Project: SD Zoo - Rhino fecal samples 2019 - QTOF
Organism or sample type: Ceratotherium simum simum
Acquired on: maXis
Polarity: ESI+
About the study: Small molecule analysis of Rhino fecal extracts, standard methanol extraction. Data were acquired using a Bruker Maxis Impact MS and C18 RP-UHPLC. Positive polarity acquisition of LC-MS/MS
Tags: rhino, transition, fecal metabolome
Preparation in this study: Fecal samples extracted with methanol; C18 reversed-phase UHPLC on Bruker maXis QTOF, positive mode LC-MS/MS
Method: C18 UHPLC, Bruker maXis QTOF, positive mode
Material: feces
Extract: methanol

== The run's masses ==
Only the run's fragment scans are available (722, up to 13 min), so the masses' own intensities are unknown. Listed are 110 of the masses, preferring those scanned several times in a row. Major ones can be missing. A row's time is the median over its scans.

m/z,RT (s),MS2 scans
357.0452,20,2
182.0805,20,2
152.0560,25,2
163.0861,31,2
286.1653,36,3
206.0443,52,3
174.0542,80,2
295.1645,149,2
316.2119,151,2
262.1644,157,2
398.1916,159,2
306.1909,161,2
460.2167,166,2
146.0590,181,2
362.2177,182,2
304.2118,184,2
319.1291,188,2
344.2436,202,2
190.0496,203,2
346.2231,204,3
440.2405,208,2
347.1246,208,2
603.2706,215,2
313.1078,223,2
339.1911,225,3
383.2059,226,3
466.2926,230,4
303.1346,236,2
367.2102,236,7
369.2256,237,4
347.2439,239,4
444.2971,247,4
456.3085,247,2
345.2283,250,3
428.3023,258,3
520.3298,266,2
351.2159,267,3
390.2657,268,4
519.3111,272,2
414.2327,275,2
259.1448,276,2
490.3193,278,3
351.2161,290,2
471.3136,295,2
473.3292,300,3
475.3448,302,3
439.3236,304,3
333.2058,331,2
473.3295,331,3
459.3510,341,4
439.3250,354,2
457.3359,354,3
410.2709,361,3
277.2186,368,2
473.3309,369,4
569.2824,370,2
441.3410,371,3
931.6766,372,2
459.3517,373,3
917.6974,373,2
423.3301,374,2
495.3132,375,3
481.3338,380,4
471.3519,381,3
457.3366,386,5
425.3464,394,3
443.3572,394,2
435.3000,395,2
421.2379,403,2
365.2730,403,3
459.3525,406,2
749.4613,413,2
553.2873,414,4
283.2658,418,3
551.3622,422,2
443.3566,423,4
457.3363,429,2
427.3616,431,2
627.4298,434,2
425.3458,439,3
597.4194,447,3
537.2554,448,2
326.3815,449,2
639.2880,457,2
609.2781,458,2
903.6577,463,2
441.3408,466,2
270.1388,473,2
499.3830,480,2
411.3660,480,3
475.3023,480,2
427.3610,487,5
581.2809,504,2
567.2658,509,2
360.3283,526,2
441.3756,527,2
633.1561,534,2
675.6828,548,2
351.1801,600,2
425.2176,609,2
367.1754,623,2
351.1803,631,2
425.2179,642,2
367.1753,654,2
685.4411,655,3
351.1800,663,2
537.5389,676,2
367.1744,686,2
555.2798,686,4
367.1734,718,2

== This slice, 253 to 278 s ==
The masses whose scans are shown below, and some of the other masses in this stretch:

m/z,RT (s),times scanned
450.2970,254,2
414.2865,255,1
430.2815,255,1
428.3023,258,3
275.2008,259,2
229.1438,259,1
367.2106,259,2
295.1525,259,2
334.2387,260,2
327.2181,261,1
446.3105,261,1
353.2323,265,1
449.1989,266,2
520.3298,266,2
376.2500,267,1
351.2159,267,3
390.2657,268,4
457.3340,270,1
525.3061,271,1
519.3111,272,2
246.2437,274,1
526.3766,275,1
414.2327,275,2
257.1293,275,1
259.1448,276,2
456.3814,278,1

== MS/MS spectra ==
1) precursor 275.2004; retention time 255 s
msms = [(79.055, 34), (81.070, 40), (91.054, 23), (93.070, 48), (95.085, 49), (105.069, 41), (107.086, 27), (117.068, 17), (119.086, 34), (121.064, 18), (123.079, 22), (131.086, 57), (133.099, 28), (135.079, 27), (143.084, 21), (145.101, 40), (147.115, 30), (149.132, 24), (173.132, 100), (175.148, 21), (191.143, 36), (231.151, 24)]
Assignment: Formula only (level 4): ion C18H27O2+; adduct uncertain.
Peak formulas, by exact mass:
m/z 79.055 C6H7+
m/z 81.070 C6H9+
m/z 91.054 C7H7+
m/z 93.070 C7H9+
m/z 95.085 C7H11+
m/z 105.069 C8H9+
m/z 107.086 C8H11+
m/z 117.068 C9H9+
m/z 119.086 C9H11+
m/z 121.064 C8H9O+
m/z 123.079 C8H11O+
m/z 131.086 C10H11+
m/z 135.079 C9H11O+
m/z 143.084 C11H11+
m/z 145.101 C11H13+
m/z 147.115 C11H15+
m/z 149.132 C11H17+
m/z 173.132 C13H17+
m/z 175.148 C13H19+
m/z 191.143 C13H19O+

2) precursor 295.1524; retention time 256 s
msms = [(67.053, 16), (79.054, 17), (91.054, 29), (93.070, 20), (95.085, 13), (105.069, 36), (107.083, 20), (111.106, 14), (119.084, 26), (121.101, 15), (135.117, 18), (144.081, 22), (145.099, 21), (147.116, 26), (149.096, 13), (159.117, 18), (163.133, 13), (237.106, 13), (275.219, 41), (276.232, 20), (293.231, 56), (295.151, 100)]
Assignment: Mass differences fit C6H10O4 to 149.096. Small ions: 135.117 C10H15+, 93.070 C7H9+. No confident formula. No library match.

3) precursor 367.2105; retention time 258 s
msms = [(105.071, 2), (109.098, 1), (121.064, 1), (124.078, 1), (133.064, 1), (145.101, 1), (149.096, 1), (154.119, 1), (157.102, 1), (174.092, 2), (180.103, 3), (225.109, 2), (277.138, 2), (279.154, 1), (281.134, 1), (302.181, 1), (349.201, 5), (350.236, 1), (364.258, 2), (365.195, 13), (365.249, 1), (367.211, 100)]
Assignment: Ion formula probably C18H32NaO6+. A better scan would help confirm this.

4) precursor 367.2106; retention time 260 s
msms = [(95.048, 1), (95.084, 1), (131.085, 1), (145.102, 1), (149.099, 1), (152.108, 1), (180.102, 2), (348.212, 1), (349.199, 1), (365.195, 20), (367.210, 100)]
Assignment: Ion formula probably C18H32NaO6+. A better scan would help confirm this.

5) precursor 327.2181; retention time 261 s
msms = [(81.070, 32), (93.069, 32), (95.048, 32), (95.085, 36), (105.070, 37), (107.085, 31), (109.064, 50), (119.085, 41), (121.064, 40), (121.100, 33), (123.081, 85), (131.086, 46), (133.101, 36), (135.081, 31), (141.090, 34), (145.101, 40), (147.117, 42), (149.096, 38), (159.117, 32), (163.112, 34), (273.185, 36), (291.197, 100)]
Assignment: The ion is C18H31O5+. (p = 1.00).
Peak formulas, by exact mass:
m/z 81.070 C6H9+
m/z 93.069 C7H9+
m/z 95.048 C6H7O+
m/z 95.085 C7H11+
m/z 105.070 C8H9+
m/z 107.085 C8H11+
m/z 109.064 C7H9O+
m/z 119.085 C9H11+
m/z 121.064 C8H9O+
m/z 121.100 C9H13+
m/z 123.081 C8H11O+
m/z 131.086 C10H11+
m/z 133.101 C10H13+
m/z 135.081 C9H11O+
m/z 141.090 C8H13O2+
m/z 145.101 C11H13+
m/z 147.117 C11H15+
m/z 149.096 C10H13O+
m/z 159.117 C12H15+
m/z 163.112 C11H15O+
m/z 273.185 C18H25O2+
m/z 291.197 C18H27O3+

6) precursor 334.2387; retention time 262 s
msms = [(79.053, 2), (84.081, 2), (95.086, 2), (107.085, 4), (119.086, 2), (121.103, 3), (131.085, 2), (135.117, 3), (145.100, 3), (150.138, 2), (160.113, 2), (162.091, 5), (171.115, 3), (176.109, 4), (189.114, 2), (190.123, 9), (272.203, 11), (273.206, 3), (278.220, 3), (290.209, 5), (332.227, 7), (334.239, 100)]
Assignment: Ion formula probably C20H32NO3+. (p = 0.59).
Peak formulas, by exact mass:
m/z 79.053 C6H7+
m/z 84.081 C5H10N+
m/z 95.086 C7H11+
m/z 107.085 C8H11+
m/z 119.086 C9H11+
m/z 131.085 C10H11+
m/z 135.117 C10H15+
m/z 145.100 C11H13+
m/z 160.113 C11H14N+
m/z 162.091 C10H12NO+
m/z 171.115 C13H15+
m/z 190.123 C12H16NO+
m/z 272.203 C18H26NO+
m/z 290.209 C18H28NO2+
m/z 334.239 C20H32NO3+ precursor

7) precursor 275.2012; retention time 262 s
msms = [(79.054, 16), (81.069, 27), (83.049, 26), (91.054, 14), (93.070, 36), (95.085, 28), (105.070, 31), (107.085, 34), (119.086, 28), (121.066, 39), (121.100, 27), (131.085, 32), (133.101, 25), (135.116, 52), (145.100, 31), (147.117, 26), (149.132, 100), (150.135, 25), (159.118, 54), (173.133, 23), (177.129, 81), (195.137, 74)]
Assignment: Ion formula probably C18H27O2+. (p = 0.86).
Structure candidates for C18H26O2 [M+H]+, most likely first:
Nandrolone, CC12CCC3C4CCC(=O)C=C4CCC3C1CCC2O (10%)
other (90%)
Peak formulas, by exact mass:
m/z 79.054 C6H7+
m/z 81.069 C6H9+
m/z 83.049 C5H7O+
m/z 91.054 C7H7+
m/z 93.070 C7H9+
m/z 95.085 C7H11+
m/z 105.070 C8H9+
m/z 107.085 C8H11+
m/z 119.086 C9H11+
m/z 121.066 C8H9O+
m/z 121.100 C9H13+
m/z 131.085 C10H11+
m/z 133.101 C10H13+
m/z 135.116 C10H15+
m/z 145.100 C11H13+
m/z 147.117 C11H15+
m/z 149.132 C11H17+
m/z 159.118 C12H15+
m/z 173.133 C13H17+
m/z 195.137 C12H19O2+

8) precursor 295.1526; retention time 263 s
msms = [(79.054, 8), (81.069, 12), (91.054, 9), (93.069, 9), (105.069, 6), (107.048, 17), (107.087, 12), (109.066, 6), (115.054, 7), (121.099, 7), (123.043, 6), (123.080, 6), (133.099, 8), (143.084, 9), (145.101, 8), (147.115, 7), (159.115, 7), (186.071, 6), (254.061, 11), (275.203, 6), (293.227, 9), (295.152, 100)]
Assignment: Mass differences fit C6H10O5 to 133.099. No confident formula. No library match.

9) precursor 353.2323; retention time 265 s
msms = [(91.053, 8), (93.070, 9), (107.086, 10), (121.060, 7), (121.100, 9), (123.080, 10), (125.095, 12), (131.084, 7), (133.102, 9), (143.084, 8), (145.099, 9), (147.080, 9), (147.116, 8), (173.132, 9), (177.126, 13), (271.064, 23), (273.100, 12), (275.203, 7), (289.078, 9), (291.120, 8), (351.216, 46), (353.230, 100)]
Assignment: Ion formula probably C20H33O5+.

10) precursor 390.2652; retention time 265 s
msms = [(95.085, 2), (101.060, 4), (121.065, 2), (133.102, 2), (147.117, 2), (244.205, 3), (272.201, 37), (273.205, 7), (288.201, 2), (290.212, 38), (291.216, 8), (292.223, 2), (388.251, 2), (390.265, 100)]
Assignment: Likely formula C23H35NO4 ([M+H]+, ion C23H36NO4+). (p = 0.77).
Peak formulas, by exact mass:
m/z 95.085 C7H11+
m/z 101.060 C5H9O2+
m/z 121.065 C8H9O+
m/z 133.102 C10H13+
m/z 147.117 C11H15+
m/z 244.205 C17H26N+
m/z 272.201 C18H26NO+
m/z 290.212 C18H28NO2+
m/z 292.223 C18H30NO2+
m/z 390.265 C23H36NO4+ precursor

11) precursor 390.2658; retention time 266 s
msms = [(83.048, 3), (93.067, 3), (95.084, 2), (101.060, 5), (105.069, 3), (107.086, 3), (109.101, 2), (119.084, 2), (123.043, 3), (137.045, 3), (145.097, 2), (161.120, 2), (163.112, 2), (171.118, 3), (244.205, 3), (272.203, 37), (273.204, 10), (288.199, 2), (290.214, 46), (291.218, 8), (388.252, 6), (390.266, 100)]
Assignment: Likely formula C23H35NO4 ([M+H]+, ion C23H36NO4+). (p = 0.76).
Peak formulas, by exact mass:
m/z 83.048 C5H7O+
m/z 95.084 C7H11+
m/z 101.060 C5H9O2+
m/z 105.069 C8H9+
m/z 107.086 C8H11+
m/z 109.101 C8H13+
m/z 119.084 C9H11+
m/z 123.043 C7H7O2+
m/z 163.112 C11H15O+
m/z 171.118 C13H15+
m/z 244.205 C17H26N+
m/z 272.203 C18H26NO+
m/z 290.214 C18H28NO2+
m/z 390.266 C23H36NO4+ precursor

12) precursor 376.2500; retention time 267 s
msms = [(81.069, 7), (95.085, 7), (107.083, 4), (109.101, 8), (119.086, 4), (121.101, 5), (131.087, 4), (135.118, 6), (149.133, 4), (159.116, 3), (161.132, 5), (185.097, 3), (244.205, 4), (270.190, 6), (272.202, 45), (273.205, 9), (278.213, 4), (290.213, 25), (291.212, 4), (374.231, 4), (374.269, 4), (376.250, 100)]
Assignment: Ion formula probably C22H34NO4+. (p = 0.73).
Peak formulas, by exact mass:
m/z 81.069 C6H9+
m/z 95.085 C7H11+
m/z 107.083 C8H11+
m/z 109.101 C8H13+
m/z 119.086 C9H11+
m/z 121.101 C9H13+
m/z 131.087 C10H11+
m/z 135.118 C10H15+
m/z 149.133 C11H17+
m/z 159.116 C12H15+
m/z 161.132 C12H17+
m/z 185.097 C13H13O+
m/z 244.205 C17H26N+
m/z 272.202 C18H26NO+
m/z 278.213 C17H28NO2+
m/z 290.213 C18H28NO2+
m/z 376.250 C22H34NO4+ precursor

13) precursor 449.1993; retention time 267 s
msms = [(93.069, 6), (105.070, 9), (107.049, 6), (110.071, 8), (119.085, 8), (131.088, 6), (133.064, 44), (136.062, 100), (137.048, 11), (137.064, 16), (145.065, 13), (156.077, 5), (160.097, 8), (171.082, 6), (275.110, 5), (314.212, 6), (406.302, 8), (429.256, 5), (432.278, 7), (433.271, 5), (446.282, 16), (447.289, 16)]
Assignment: Ion formula probably C27H29O6+. A better scan would help confirm this. Some main peaks are unassigned, so the spectrum may be mixed.

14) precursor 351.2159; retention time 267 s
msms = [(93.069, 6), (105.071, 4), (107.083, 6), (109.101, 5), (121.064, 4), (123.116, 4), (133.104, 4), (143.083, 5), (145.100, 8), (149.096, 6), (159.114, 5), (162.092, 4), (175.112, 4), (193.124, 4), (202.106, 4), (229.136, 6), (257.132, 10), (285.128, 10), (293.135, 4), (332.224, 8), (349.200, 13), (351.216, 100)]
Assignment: Ion formula probably C20H31O5+.

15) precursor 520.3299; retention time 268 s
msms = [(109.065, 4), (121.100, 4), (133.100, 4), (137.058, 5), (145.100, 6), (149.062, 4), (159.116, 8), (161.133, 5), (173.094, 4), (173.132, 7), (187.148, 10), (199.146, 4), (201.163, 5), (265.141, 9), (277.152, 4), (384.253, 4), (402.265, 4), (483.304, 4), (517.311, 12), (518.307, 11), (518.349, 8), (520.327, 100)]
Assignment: Candidate ion formulas, none certain: C26H50NO7S+ 0.33. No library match.

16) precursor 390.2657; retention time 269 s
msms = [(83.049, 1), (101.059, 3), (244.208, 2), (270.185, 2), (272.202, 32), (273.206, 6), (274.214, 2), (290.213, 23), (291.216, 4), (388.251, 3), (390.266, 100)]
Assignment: Likely formula C23H35NO4 ([M+H]+, ion C23H36NO4+). (p = 0.80).
Peak formulas, by exact mass:
m/z 83.049 C5H7O+
m/z 101.059 C5H9O2+
m/z 244.208 C17H26N+
m/z 270.185 C18H24NO+
m/z 272.202 C18H26NO+
m/z 274.214 C18H28NO+
m/z 290.213 C18H28NO2+
m/z 390.266 C23H36NO4+ precursor

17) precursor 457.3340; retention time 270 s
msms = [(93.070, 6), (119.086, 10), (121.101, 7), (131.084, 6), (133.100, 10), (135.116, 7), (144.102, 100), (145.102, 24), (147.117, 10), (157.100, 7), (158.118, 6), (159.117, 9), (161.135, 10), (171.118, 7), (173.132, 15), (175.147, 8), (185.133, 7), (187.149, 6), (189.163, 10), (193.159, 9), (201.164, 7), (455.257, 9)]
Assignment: Ion formula probably C29H45O4+. This spectrum alone may not be enough to confirm it. Some main peaks are unassigned, so the spectrum may be mixed.

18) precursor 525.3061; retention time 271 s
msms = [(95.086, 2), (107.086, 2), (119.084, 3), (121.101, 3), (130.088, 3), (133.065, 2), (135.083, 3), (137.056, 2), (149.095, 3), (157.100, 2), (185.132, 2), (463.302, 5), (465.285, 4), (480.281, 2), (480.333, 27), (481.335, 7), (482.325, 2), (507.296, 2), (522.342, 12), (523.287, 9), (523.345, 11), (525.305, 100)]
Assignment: Mass differences fit C2H4O2 to 465.285. Small ions: 130.088 C6H12NO2+, 95.086 C7H11+. No confident formula. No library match.

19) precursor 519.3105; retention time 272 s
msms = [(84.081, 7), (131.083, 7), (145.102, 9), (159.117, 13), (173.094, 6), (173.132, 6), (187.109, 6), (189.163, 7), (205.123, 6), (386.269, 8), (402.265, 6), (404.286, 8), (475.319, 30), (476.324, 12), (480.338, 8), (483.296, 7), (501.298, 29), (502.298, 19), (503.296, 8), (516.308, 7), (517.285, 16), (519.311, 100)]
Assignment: Mass differences fit H2O to 501.298, CO2 to 475.319. Small ions: 84.081 C5H10N+. No confident formula. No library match.

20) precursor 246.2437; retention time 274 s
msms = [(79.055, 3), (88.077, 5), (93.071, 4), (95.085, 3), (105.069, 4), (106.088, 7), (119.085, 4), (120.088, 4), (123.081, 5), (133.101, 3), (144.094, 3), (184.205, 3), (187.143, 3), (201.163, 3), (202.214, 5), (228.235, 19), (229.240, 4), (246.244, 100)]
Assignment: Ion formula probably C14H32NO2+. A better scan would help confirm this.

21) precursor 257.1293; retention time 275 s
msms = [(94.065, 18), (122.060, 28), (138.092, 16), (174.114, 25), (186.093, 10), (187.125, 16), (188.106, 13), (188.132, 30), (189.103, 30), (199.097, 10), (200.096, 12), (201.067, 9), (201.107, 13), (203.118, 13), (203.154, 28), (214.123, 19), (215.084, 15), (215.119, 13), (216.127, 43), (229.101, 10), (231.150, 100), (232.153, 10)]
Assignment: Mass differences fit C2H2O to 215.119, C3H6 to 215.084, HNCO to 214.123. No confident formula. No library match.

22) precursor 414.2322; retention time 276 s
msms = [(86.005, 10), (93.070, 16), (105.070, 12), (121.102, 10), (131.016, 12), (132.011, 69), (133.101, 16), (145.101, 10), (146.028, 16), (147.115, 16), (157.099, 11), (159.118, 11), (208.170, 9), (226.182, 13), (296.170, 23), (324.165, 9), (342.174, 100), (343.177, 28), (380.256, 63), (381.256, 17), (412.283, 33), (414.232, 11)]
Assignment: Ion formula probably C21H36NO5S+. (p = 0.74).
Peak formulas, by exact mass:
m/z 86.005 C3H4NS+
m/z 93.070 C7H9+
m/z 105.070 C8H9+
m/z 121.102 C9H13+
m/z 131.016 C5H7O2S+
m/z 132.011 C4H6NO2S+
m/z 133.101 C10H13+
m/z 145.101 C11H13+
m/z 146.028 C5H8NO2S+
m/z 147.115 C11H15+
m/z 159.118 C12H15+
m/z 208.170 C13H22NO+
m/z 226.182 C13H24NO2+
m/z 296.170 C16H26NO2S+
m/z 324.165 C17H26NO3S+
m/z 342.174 C17H28NO4S+
m/z 414.232 C21H36NO5S+ precursor

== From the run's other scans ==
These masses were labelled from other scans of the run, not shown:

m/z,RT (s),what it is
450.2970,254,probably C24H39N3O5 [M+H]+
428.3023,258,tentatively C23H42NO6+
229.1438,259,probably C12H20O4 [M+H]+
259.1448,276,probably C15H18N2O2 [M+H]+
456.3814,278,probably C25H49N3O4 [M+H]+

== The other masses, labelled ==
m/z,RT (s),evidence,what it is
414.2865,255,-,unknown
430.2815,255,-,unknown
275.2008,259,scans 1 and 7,C18H27O2+
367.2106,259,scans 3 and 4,tentatively C18H32NaO6+
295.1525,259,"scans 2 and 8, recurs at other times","unknown (perhaps background, or a peak's tail)"
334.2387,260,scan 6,tentatively C20H32NO3+
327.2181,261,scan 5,C18H31O5+
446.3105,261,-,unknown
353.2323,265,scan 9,tentatively C20H33O5+
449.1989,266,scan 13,tentatively C27H29O6+ (the spectrum may be mixed)
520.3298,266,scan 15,unknown
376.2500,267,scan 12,tentatively C22H34NO4+
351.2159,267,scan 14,tentatively C20H31O5+
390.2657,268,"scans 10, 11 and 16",probably C23H35NO4 [M+H]+
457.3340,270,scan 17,tentatively C29H45O4+ (the spectrum may be mixed)
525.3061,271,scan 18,unknown
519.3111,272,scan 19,unknown
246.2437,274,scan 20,tentatively C14H32NO2+
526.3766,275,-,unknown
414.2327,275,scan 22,tentatively C21H36NO5S+
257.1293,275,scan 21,unknown